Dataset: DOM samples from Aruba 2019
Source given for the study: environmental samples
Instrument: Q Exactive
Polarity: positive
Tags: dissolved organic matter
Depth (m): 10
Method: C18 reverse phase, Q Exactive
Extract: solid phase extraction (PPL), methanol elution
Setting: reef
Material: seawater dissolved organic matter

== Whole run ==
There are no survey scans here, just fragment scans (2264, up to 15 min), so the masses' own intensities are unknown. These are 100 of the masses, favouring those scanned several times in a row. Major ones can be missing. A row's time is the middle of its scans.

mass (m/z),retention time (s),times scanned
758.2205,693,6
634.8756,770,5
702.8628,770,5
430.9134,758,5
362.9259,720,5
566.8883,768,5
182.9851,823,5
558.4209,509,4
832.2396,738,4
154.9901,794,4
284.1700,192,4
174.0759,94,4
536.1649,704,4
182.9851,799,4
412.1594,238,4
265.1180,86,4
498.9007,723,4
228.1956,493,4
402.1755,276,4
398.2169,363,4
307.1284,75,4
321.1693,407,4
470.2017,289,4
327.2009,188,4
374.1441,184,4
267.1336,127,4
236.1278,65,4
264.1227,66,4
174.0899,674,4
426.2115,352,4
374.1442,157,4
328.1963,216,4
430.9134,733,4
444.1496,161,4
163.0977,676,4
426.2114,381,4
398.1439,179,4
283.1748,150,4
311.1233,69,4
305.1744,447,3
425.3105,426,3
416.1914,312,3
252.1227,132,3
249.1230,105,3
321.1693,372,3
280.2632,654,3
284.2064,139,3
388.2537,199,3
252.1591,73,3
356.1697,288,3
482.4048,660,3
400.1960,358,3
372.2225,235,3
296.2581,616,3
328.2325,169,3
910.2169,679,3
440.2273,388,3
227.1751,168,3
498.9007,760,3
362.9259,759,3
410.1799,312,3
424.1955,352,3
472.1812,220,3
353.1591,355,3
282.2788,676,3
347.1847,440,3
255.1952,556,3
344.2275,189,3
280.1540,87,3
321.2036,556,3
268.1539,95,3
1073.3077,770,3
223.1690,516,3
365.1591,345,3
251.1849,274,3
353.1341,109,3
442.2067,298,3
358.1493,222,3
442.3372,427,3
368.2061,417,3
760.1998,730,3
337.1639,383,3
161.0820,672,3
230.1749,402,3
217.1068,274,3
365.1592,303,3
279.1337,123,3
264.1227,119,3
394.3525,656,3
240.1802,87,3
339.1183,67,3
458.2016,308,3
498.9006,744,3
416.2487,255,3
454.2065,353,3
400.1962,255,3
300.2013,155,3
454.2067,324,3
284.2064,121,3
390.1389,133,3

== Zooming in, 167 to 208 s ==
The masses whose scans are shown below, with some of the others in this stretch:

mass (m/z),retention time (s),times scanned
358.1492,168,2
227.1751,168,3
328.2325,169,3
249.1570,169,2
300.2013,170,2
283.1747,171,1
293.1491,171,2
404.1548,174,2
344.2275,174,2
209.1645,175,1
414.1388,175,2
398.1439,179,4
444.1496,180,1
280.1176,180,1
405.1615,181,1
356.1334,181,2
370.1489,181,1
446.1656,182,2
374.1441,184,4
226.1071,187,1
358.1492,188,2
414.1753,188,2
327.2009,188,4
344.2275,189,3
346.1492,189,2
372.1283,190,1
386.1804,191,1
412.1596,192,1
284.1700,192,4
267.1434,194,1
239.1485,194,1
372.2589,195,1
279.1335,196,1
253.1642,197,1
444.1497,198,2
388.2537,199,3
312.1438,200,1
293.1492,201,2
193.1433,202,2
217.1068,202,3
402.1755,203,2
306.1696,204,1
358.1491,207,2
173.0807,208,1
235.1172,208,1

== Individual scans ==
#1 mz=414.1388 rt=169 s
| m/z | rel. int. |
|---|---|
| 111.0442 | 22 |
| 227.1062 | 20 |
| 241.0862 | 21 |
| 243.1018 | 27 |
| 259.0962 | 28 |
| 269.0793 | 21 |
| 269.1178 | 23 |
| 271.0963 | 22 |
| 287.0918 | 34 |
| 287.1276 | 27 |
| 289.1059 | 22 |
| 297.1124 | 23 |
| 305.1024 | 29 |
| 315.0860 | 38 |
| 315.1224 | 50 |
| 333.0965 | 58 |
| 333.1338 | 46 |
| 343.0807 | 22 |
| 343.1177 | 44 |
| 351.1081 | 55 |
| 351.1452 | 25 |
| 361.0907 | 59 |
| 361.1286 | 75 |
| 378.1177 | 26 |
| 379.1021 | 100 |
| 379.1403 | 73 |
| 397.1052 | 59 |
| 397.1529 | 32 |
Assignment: Composition C18H24NO10+; not identified further. (p = 0.96).
Peaks:
  111.0442 C6H7O2+
  227.1062 C15H15O2+
  241.0862 C15H13O3+
  243.1018 C15H15O3+
  259.0962 C15H15O4+
  269.1178 C17H17O3+
  271.0963 C16H15O4+
  287.0918 C16H15O5+
  287.1276 C17H19O4+
  305.1024 C16H17O6+
  315.0860 C17H15O6+
  333.0965 C17H17O7+
  343.0807 C18H15O7+
  351.1081 C17H19O8+ loss of CH5NO2
  378.1177 C18H20NO8+ loss of 2 H2O
  379.1021 C18H19O9+ loss of H2O + NH3

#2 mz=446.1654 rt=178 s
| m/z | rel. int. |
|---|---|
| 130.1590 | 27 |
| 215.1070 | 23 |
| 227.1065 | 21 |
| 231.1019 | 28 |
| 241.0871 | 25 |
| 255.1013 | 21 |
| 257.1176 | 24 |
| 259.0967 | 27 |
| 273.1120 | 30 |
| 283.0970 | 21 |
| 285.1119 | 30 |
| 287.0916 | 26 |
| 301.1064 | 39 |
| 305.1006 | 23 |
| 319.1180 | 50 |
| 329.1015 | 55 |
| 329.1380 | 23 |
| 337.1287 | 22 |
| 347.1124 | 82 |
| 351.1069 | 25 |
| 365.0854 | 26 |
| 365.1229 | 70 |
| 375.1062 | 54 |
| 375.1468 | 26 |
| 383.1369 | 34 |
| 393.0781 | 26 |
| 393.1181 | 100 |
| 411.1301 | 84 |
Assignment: Composition C19H28NO11+; not identified further. (p = 0.99).
Peaks:
  215.1070 C14H15O2+
  227.1065 C15H15O2+
  231.1019 C14H15O3+
  241.0871 C15H13O3+
  255.1013 C16H15O3+
  257.1176 C16H17O3+
  273.1120 C16H17O4+
  283.0970 C17H15O4+
  285.1119 C17H17O4+
  287.0916 C16H15O5+
  301.1064 C17H17O5+
  319.1180 C17H19O6+
  329.1015 C18H17O6+
  337.1287 C17H21O7+
  347.1124 C18H19O7+
  351.1069 C17H19O8+
  365.1229 C18H21O8+
  393.1181 C19H21O9+ loss of 2 H2O + NH3
  411.1301 C19H23O10+ loss of H2O + NH3

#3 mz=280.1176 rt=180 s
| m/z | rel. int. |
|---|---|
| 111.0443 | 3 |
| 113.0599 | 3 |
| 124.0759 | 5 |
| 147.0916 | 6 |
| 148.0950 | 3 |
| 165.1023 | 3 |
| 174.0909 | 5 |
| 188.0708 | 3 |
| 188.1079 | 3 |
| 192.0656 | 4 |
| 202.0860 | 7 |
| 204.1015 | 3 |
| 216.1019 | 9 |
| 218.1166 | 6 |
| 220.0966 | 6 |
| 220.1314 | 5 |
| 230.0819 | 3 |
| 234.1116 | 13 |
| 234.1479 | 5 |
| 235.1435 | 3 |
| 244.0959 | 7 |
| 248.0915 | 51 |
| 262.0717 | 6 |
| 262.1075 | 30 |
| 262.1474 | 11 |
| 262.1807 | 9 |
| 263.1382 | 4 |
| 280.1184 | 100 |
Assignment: Composition C14H18NO5+; not identified further. (p = 1.00).
Peaks:
  111.0443 C6H7O2+
  113.0599 C6H9O2+
  124.0759 C7H10NO+
  174.0909 C11H12NO+
  188.0708 C11H10NO2+ loss of C3H8O3
  188.1079 C12H14NO+ loss of C2H4O4
  192.0656 C10H10NO3+ loss of C4H8O2
  202.0860 C12H12NO2+ loss of C2H6O3
  204.1015 C12H14NO2+ loss of C2H4O3
  216.1019 C13H14NO2+ loss of CH2O2 + H2O
  220.0966 C12H14NO3+ loss of C2H4O2
  230.0819 C13H12NO3+
  248.0915 C13H14NO4+ loss of CH4O
  262.1075 C14H16NO4+ loss of H2O
  280.1184 C14H18NO5+ precursor

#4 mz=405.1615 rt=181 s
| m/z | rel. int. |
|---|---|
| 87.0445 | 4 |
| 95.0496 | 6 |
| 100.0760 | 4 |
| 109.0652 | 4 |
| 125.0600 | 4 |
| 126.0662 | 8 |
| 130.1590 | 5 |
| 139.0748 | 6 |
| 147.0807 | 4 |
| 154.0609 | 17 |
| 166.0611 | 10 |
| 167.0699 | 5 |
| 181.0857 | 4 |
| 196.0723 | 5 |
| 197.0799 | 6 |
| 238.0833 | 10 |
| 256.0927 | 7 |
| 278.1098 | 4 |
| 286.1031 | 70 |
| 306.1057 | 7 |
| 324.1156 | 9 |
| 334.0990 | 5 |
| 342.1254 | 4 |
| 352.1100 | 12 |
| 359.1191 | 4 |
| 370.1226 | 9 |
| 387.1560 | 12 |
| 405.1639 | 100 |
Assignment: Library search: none. Tentative formulas, best first: C15H25N4O9+ 0.24. Low-mass fragments fit 154.0609 C6H8N3O2+, 130.1590 C8H20N+, 126.0662 C5H8N3O+, 125.0600 C7H9O2+, 109.0652 C7H9O+, 100.0760 C5H10NO+, 95.0496 C6H7O+, 87.0445 C4H7O2+.

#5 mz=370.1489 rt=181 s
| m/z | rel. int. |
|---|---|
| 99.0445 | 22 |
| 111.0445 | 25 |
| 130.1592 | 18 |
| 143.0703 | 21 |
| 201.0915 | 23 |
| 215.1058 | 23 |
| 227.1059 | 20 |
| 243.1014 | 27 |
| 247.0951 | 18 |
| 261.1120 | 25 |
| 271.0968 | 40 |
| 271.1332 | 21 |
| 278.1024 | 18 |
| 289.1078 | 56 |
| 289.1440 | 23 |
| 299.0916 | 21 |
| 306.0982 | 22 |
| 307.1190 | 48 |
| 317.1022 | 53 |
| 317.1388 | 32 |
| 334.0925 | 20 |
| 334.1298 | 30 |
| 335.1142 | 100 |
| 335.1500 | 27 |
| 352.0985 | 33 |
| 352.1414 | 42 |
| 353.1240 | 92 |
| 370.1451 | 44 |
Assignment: Composition C17H24NO8+; not identified further. (p = 1.00).
Peaks:
  99.0445 C5H7O2+
  111.0445 C6H7O2+
  143.0703 C7H11O3+
  201.0915 C13H13O2+
  243.1014 C15H15O3+
  261.1120 C15H17O4+
  271.0968 C16H15O4+
  278.1024 C14H16NO5+ loss of C3H8O3
  289.1078 C16H17O5+
  299.0916 C17H15O5+
  306.0982 C15H16NO6+
  307.1190 C16H19O6+ loss of CH5NO2
  317.1022 C17H17O6+ loss of 2 H2O + NH3
  334.1298 C17H20NO6+ loss of 2 H2O
  353.1240 C17H21O8+ loss of NH3

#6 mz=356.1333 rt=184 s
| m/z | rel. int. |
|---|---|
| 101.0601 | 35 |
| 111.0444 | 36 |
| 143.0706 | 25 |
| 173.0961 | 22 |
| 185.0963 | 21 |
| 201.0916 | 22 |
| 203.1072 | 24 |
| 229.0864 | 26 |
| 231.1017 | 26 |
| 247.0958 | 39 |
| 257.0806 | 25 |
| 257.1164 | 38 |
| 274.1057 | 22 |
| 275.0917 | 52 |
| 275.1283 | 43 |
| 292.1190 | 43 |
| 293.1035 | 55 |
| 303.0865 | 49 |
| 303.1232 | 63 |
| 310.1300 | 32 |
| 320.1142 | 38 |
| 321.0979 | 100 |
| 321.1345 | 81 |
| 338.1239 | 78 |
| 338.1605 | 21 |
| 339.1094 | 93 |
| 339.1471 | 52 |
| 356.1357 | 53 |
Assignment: Ion formula probably C16H22NO8+. (p = 0.75).
Peaks:
  101.0601 C5H9O2+
  111.0444 C6H7O2+
  143.0706 C7H11O3+
  173.0961 C12H13O+
  185.0963 C13H13O+
  201.0916 C13H13O2+
  203.1072 C13H15O2+
  229.0864 C14H13O3+
  231.1017 C14H15O3+
  247.0958 C14H15O4+
  257.0806 C15H13O4+
  274.1057 C12H18O7+•
  275.0917 C15H15O5+
  292.1190 C15H18NO5+ loss of CH2O2 + H2O
  303.0865 C16H15O6+ loss of 2 H2O + NH3
  321.0979 C16H17O7+ loss of H2O + NH3
  338.1239 C16H20NO7+ loss of H2O
  356.1357 C16H22NO8+ precursor

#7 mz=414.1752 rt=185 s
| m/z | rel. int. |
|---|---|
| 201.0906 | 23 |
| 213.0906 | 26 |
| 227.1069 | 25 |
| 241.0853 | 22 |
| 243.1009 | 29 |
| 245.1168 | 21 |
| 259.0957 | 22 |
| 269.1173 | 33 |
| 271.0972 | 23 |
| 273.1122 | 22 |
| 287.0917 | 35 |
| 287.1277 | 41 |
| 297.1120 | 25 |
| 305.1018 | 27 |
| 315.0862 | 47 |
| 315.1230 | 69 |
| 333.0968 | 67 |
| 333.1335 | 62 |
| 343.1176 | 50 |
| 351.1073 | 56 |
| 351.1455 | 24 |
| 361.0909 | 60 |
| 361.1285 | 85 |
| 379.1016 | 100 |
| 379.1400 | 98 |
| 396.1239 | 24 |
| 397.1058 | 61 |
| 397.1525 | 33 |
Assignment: Ion C19H28NO9+, likely [M+NH4]+ of C19H24O9; structure open. (p = 0.97).
Peaks:
  201.0906 C13H13O2+
  213.0906 C14H13O2+
  227.1069 C15H15O2+
  245.1168 C15H17O3+
  269.1173 C17H17O3+
  271.0972 C16H15O4+
  273.1122 C16H17O4+
  287.0917 C16H15O5+
  287.1277 C17H19O4+
  297.1120 C18H17O4+
  305.1018 C16H17O6+
  315.0862 C17H15O6+
  315.1230 C18H19O5+
  333.0968 C17H17O7+
  333.1335 C18H21O6+
  343.1176 C19H19O6+
  351.1073 C17H19O8+
  361.1285 C19H21O7+ loss of 2 H2O + NH3
  379.1400 C19H23O8+ loss of H2O + NH3

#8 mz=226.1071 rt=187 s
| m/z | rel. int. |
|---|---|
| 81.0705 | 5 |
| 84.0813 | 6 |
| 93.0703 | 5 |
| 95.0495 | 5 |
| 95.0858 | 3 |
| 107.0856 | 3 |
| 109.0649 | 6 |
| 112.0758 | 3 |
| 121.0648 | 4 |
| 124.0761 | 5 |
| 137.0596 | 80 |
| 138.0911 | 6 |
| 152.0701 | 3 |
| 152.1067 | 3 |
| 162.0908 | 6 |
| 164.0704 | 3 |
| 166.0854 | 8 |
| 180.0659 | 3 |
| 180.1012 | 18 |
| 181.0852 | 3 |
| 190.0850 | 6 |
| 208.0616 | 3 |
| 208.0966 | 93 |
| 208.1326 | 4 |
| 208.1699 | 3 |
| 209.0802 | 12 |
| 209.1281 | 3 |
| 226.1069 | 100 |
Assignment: Ion C11H16NO4+, likely [M+H]+ of C11H15NO4; structure open. (p = 0.89).
Peaks:
  81.0705 C6H9+
  84.0813 C5H10N+
  93.0703 C7H9+
  95.0495 C6H7O+
  109.0649 C7H9O+
  124.0761 C7H10NO+
  137.0596 C8H9O2+ loss of C3H7NO2
  138.0911 C8H12NO+ loss of C3H4O3
  162.0908 C10H12NO+ loss of CH2O2 + H2O
  180.1012 C10H14NO2+ loss of CH2O2
  208.0966 C11H14NO3+ loss of H2O
  209.0802 C11H13O4+ loss of NH3
  226.1069 C11H16NO4+ precursor

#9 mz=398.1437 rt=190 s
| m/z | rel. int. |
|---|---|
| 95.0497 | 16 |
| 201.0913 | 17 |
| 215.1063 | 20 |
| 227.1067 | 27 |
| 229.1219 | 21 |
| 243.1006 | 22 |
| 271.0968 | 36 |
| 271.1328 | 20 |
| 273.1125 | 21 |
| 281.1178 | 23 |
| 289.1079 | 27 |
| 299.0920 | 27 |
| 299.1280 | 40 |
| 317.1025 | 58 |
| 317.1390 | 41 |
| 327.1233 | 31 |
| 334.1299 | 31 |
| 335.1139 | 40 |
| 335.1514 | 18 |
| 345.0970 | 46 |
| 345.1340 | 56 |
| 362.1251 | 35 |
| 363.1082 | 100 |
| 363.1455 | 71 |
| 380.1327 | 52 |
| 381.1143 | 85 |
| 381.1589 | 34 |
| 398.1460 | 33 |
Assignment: Composition C18H24NO9+; not identified further. (p = 0.95).
Peaks:
  95.0497 C6H7O+
  201.0913 C13H13O2+
  215.1063 C14H15O2+
  227.1067 C15H15O2+
  229.1219 C15H17O2+
  271.0968 C16H15O4+
  271.1328 C17H19O3+
  273.1125 C16H17O4+
  289.1079 C16H17O5+
  299.0920 C17H15O5+
  317.1025 C17H17O6+
  334.1299 C17H20NO6+ loss of CH2O2 + H2O
  335.1139 C17H19O7+ loss of CH5NO2
  345.0970 C18H17O7+ loss of 2 H2O + NH3
  363.1082 C18H19O8+ loss of H2O + NH3
  398.1460 C18H24NO9+ precursor

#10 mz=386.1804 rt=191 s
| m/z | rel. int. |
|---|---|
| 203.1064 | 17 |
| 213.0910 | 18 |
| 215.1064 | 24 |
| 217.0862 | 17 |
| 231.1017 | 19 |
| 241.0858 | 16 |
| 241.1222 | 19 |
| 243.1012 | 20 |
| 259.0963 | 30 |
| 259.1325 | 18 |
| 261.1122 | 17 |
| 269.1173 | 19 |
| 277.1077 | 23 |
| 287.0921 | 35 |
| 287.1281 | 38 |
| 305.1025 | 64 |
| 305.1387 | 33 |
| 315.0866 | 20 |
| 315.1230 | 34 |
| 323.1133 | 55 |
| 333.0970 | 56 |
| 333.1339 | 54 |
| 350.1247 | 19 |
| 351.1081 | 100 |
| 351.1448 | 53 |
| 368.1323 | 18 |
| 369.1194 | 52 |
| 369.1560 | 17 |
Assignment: Ion C18H28NO8+, likely [M+NH4]+ of C18H24O8; structure open. (p = 0.98).
Peaks:
  203.1064 C13H15O2+
  241.0858 C15H13O3+
  241.1222 C16H17O2+
  243.1012 C15H15O3+
  259.0963 C15H15O4+
  259.1325 C16H19O3+
  261.1122 C15H17O4+
  269.1173 C17H17O3+
  277.1077 C15H17O5+
  287.0921 C16H15O5+
  287.1281 C17H19O4+
  305.1025 C16H17O6+
  305.1387 C17H21O5+
  315.1230 C18H19O5+
  323.1133 C16H19O7+
  333.1339 C18H21O6+ loss of 2 H2O + NH3
  351.1448 C18H23O7+ loss of H2O + NH3

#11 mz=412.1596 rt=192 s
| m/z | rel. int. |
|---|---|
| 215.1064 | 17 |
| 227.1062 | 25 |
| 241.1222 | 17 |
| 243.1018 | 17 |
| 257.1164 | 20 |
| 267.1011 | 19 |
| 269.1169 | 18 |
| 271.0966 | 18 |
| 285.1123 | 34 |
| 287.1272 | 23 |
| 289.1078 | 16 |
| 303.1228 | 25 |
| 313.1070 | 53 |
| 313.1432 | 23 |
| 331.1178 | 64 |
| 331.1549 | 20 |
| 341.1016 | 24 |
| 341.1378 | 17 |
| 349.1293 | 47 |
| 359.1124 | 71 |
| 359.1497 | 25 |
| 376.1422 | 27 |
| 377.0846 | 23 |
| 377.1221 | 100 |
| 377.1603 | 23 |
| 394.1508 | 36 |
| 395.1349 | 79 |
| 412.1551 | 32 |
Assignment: Composition C19H26NO9+; not identified further. (p = 0.99).
Peaks:
  215.1064 C14H15O2+
  227.1062 C15H15O2+
  241.1222 C16H17O2+
  243.1018 C15H15O3+
  267.1011 C17H15O3+
  269.1169 C17H17O3+
  271.0966 C16H15O4+
  285.1123 C17H17O4+
  287.1272 C17H19O4+
  289.1078 C16H17O5+
  303.1228 C17H19O5+
  313.1070 C18H17O5+
  331.1178 C18H19O6+
  341.1016 C19H17O6+
  349.1293 C18H21O7+ loss of CH5NO2
  359.1124 C19H19O7+ loss of 2 H2O + NH3
  394.1508 C19H24NO8+ loss of H2O
  395.1349 C19H23O9+ loss of NH3

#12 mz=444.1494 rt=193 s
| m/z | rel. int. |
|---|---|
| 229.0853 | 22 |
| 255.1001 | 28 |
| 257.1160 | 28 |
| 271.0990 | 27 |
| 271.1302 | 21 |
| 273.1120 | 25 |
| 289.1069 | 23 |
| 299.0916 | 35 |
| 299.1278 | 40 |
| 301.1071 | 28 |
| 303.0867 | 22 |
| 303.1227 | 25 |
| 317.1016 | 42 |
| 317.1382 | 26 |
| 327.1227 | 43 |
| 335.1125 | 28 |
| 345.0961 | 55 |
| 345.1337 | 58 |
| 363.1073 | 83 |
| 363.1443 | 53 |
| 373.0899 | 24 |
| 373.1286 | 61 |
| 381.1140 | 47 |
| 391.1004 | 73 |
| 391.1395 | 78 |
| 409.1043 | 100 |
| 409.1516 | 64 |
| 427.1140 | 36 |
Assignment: Composition C19H26NO11+; not identified further. A better scan would help confirm this.

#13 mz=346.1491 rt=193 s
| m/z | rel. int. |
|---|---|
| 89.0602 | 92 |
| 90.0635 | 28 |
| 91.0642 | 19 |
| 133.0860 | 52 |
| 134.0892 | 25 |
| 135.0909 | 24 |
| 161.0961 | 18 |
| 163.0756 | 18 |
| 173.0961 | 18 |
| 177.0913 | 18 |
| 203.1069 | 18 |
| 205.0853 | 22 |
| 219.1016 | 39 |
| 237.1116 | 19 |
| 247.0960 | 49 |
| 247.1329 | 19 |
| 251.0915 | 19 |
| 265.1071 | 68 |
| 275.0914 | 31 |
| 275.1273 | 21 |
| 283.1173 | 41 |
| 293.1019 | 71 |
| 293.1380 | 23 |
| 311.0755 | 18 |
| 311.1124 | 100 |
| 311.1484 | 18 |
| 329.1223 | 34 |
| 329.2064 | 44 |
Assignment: Ion C15H24NO8+, likely [M+NH4]+ of C15H20O8; structure open. (p = 1.00).
Peaks:
  89.0602 C4H9O2+
  133.0860 C6H13O3+
  161.0961 C11H13O+
  163.0756 C10H11O2+
  173.0961 C12H13O+
  177.0913 C11H13O2+
  203.1069 C13H15O2+
  205.0853 C12H13O3+
  219.1016 C13H15O3+
  237.1116 C13H17O4+
  247.0960 C14H15O4+
  251.0915 C13H15O5+
  265.1071 C14H17O5+
  275.0914 C15H15O5+
  283.1173 C14H19O6+ loss of CH5NO2
  293.1019 C15H17O6+ loss of 2 H2O + NH3
  311.1124 C15H19O7+ loss of H2O + NH3

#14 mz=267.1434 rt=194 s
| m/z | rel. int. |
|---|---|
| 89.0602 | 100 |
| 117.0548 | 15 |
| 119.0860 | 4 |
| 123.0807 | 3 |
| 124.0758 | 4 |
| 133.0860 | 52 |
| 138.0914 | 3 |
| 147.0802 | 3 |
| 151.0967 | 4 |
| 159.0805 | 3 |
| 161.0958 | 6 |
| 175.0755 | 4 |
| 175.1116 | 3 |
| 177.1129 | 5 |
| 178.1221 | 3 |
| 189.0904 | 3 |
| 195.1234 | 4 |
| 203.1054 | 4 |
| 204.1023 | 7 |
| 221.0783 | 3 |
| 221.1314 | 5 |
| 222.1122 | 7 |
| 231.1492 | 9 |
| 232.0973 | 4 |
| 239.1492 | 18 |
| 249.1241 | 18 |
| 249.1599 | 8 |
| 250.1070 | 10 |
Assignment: Ion C11H23O7+, likely [M+H]+ of C11H22O7; structure open. (p = 0.79).
Peaks:
  89.0602 C4H9O2+
  117.0548 C5H9O3+
  133.0860 C6H13O3+
  151.0967 C6H15O4+
  177.1129 C8H17O4+ loss of C3H6O3
  239.1492 C10H23O6+ loss of CO

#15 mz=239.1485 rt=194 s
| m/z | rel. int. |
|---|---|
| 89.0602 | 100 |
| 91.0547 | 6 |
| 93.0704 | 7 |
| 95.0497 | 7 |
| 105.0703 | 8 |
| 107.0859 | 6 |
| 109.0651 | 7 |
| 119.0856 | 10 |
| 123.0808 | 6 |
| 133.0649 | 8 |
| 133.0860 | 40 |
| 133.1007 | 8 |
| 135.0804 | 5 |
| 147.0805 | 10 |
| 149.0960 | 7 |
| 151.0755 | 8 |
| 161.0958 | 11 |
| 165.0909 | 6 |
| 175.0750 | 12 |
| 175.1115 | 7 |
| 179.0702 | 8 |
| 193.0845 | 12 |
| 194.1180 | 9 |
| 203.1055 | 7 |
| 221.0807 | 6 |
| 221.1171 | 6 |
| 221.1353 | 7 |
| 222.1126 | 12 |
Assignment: [M+H]+ of C10H22O6; a weak lead is pentaethylene glycol, OCCOCCOCCOCCOCCO or something close to it. (p = 0.58).
Possible structures for C10H22O6 [M+H]+ (probability):
  43% pentaethylene glycol, OCCOCCOCCOCCOCCO
  57% none of these
Peaks:
  89.0602 C4H9O2+
  91.0547 C7H7+
  93.0704 C7H9+
  95.0497 C6H7O+
  105.0703 C8H9+
  107.0859 C8H11+
  109.0651 C7H9O+
  119.0856 C9H11+
  123.0808 C8H11O+
  133.0860 C6H13O3+
  135.0804 C9H11O+
  149.0960 C10H13O+
  151.0755 C9H11O2+

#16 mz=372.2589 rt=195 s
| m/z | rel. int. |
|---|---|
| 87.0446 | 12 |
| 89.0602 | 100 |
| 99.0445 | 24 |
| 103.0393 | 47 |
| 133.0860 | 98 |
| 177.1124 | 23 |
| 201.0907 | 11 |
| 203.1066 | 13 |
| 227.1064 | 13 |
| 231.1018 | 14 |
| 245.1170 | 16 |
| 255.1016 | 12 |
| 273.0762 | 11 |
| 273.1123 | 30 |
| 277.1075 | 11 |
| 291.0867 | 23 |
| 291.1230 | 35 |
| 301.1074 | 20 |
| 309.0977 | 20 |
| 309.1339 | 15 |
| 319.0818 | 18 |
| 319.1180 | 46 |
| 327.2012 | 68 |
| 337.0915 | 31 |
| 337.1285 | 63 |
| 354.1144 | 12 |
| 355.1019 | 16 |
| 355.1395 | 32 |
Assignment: Ion formula probably C16H38NO8+. A better scan would help confirm this. Much of the strong signal is not assigned to this ion.

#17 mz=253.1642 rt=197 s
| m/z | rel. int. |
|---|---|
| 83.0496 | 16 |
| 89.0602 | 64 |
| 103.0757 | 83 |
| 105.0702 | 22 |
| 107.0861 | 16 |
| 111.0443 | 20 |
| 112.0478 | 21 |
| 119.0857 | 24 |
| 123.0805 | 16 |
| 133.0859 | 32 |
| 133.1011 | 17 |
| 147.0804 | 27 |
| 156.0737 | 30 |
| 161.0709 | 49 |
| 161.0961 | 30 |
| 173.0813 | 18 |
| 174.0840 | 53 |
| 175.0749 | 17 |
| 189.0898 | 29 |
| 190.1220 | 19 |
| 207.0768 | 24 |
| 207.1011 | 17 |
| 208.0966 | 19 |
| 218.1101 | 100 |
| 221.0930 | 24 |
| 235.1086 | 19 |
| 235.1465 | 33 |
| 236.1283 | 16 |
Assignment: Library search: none. Formula: undetermined. Low-mass fragments fit 133.0859 C6H13O3+, 107.0861 C8H11+, 105.0702 C8H9+, 103.0757 C5H11O2+, 89.0602 C4H9O2+, 83.0496 C5H7O+.

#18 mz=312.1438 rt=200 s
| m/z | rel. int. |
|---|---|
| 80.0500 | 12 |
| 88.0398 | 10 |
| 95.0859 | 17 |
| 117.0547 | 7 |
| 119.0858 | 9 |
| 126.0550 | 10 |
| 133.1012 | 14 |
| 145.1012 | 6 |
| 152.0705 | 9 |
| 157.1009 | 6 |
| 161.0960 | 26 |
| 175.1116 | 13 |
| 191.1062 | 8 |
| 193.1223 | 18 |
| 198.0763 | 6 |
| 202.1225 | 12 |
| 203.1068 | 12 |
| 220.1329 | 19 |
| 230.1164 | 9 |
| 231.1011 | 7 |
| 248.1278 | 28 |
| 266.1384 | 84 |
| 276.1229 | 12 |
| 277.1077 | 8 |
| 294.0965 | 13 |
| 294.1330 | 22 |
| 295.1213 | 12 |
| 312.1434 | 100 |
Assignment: Ion C15H22NO6+, likely [M+H]+ of C15H21NO6; structure open. (p = 0.99).
Possible structures for C15H21NO6 [M+H]+ (probability):
  11% Domoic acid, CC(=CC=CC(C)C(=O)O)C1CNC(C(=O)O)C1CC(=O)O
  89% none of these
Peaks:
  80.0500 C5H6N+
  88.0398 C3H6NO2+
  95.0859 C7H11+
  117.0547 C5H9O3+
  119.0858 C9H11+
  126.0550 C6H8NO2+
  133.1012 C10H13+
  145.1012 C11H13+
  152.0705 C8H10NO2+
  157.1009 C12H13+
  161.0960 C11H13O+
  175.1116 C12H15O+
  191.1062 C12H15O2+
  193.1223 C12H17O2+
  198.0763 C9H12NO4+
  202.1225 C13H16NO+
  203.1068 C13H15O2+
  220.1329 C13H18NO2+ loss of C2H4O4
  231.1011 C14H15O3+
  248.1278 C14H18NO3+ loss of CH2O2 + H2O
  266.1384 C14H20NO4+ loss of CH2O2
  276.1229 C15H18NO4+ loss of 2 H2O
  277.1077 C15H17O5+ loss of H2O + NH3
  294.1330 C15H20NO5+ loss of H2O
  312.1434 C15H22NO6+ precursor

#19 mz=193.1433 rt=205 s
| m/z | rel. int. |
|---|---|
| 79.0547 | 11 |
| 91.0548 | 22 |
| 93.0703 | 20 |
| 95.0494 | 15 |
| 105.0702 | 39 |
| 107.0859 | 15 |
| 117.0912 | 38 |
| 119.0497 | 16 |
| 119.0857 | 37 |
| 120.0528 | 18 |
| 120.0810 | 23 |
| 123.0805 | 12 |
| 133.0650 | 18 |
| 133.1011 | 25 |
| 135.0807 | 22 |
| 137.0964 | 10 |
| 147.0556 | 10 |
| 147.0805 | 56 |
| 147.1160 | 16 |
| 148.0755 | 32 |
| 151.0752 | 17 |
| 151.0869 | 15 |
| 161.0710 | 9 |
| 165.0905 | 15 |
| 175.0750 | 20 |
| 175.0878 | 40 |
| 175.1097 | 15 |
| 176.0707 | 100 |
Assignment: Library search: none. Formula: undetermined. Low-mass fragments fit 120.0810 C8H10N+, 117.0912 C6H13O2+.

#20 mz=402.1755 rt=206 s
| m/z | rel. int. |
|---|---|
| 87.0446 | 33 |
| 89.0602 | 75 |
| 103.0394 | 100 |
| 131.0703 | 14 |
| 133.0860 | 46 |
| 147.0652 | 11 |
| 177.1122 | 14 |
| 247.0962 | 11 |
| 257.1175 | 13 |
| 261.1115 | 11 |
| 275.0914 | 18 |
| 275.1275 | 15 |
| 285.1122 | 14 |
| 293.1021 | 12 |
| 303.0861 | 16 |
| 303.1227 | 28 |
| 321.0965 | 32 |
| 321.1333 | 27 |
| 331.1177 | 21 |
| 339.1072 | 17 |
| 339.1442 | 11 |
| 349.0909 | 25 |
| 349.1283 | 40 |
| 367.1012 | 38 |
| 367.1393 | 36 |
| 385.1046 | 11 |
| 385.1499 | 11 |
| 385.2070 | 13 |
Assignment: Ion formula probably C18H28NO9+. (p = 0.60).
Peaks:
  87.0446 C4H7O2+
  89.0602 C4H9O2+
  103.0394 C4H7O3+
  131.0703 C6H11O3+
  133.0860 C6H13O3+
  147.0652 C6H11O4+
  177.1122 C8H17O4+
  257.1175 C16H17O3+
  261.1115 C15H17O4+
  275.0914 C15H15O5+
  275.1275 C16H19O4+
  285.1122 C17H17O4+
  293.1021 C15H17O6+
  303.0861 C16H15O6+
  303.1227 C17H19O5+
  321.0965 C16H17O7+
  321.1333 C17H21O6+
  331.1177 C18H19O6+
  339.1072 C16H19O8+
  339.1442 C17H23O7+ loss of CH5NO2
  349.1283 C18H21O7+ loss of 2 H2O + NH3
  367.1393 C18H23O8+ loss of H2O + NH3
  385.1499 C18H25O9+ loss of NH3

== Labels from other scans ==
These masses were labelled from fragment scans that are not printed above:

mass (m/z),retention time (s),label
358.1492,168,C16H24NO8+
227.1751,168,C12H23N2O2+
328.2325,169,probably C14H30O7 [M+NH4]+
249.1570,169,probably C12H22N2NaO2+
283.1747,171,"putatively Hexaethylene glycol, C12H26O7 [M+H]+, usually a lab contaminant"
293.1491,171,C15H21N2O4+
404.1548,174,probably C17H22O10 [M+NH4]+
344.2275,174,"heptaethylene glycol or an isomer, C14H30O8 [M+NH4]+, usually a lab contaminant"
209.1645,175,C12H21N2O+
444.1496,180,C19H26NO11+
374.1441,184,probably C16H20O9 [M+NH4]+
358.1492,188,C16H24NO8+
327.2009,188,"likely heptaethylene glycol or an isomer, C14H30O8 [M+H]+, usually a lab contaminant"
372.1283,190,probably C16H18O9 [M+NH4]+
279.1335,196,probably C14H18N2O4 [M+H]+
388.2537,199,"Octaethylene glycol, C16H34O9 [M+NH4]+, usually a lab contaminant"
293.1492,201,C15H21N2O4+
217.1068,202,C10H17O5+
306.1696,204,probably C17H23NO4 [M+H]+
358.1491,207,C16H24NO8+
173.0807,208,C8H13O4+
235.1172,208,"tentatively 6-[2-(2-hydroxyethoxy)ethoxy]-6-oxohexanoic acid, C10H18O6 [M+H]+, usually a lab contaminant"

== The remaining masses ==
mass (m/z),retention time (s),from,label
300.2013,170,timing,"probably [M+NH4]+ of the molecule that gives 283.1747 (putatively Hexaethylene glycol), usually a lab contaminant"
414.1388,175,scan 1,C18H24NO10+
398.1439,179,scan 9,C18H24NO9+
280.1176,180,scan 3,C14H18NO5+
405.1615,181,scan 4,unknown
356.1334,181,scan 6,tentatively C16H22NO8+
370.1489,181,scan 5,C17H24NO8+
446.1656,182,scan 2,C19H28NO11+
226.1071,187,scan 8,probably C11H15NO4 [M+H]+
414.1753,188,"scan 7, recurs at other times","probably C19H24O9 [M+NH4]+ (perhaps background, or a peak's tail)"
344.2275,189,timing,"probably [M+NH4]+ of the molecule that gives 327.2009 (likely heptaethylene glycol or an isomer), usually a lab contaminant"
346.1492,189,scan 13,probably C15H20O8 [M+NH4]+
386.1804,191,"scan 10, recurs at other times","probably C18H24O8 [M+NH4]+ (perhaps background, or a peak's tail)"
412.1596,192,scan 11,C19H26NO9+
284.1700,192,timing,probably [M+NH4]+ of the molecule that gives 267.1434 (C11H22O7)
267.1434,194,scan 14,probably C11H22O7 [M+H]+
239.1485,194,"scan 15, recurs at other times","tentatively pentaethylene glycol or an isomer, C10H22O6 [M+H]+, usually a lab contaminant (perhaps background, or a peak's tail)"
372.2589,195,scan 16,tentatively C16H38NO8+ (the spectrum may be mixed)
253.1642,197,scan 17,unknown
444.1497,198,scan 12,probably C19H26NO11+
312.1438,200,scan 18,probably C15H21NO6 [M+H]+
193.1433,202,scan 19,unknown
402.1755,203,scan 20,tentatively C18H28NO9+

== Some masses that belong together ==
- At 171 s, 2 masses probably come from one molecule, putatively Hexaethylene glycol (C12H26O7), usually a lab contaminant: 283.1747 [M+H]+ and 300.2013 [M+NH4]+.
- At 188 s, 2 masses probably come from one molecule, likely heptaethylene glycol or an isomer (C14H30O8), usually a lab contaminant: 327.2009 [M+H]+ and 344.2275 [M+NH4]+.
- At 194 s, 2 masses probably come from one molecule, C11H22O7: 267.1434 [M+H]+ and 284.1700 [M+NH4]+.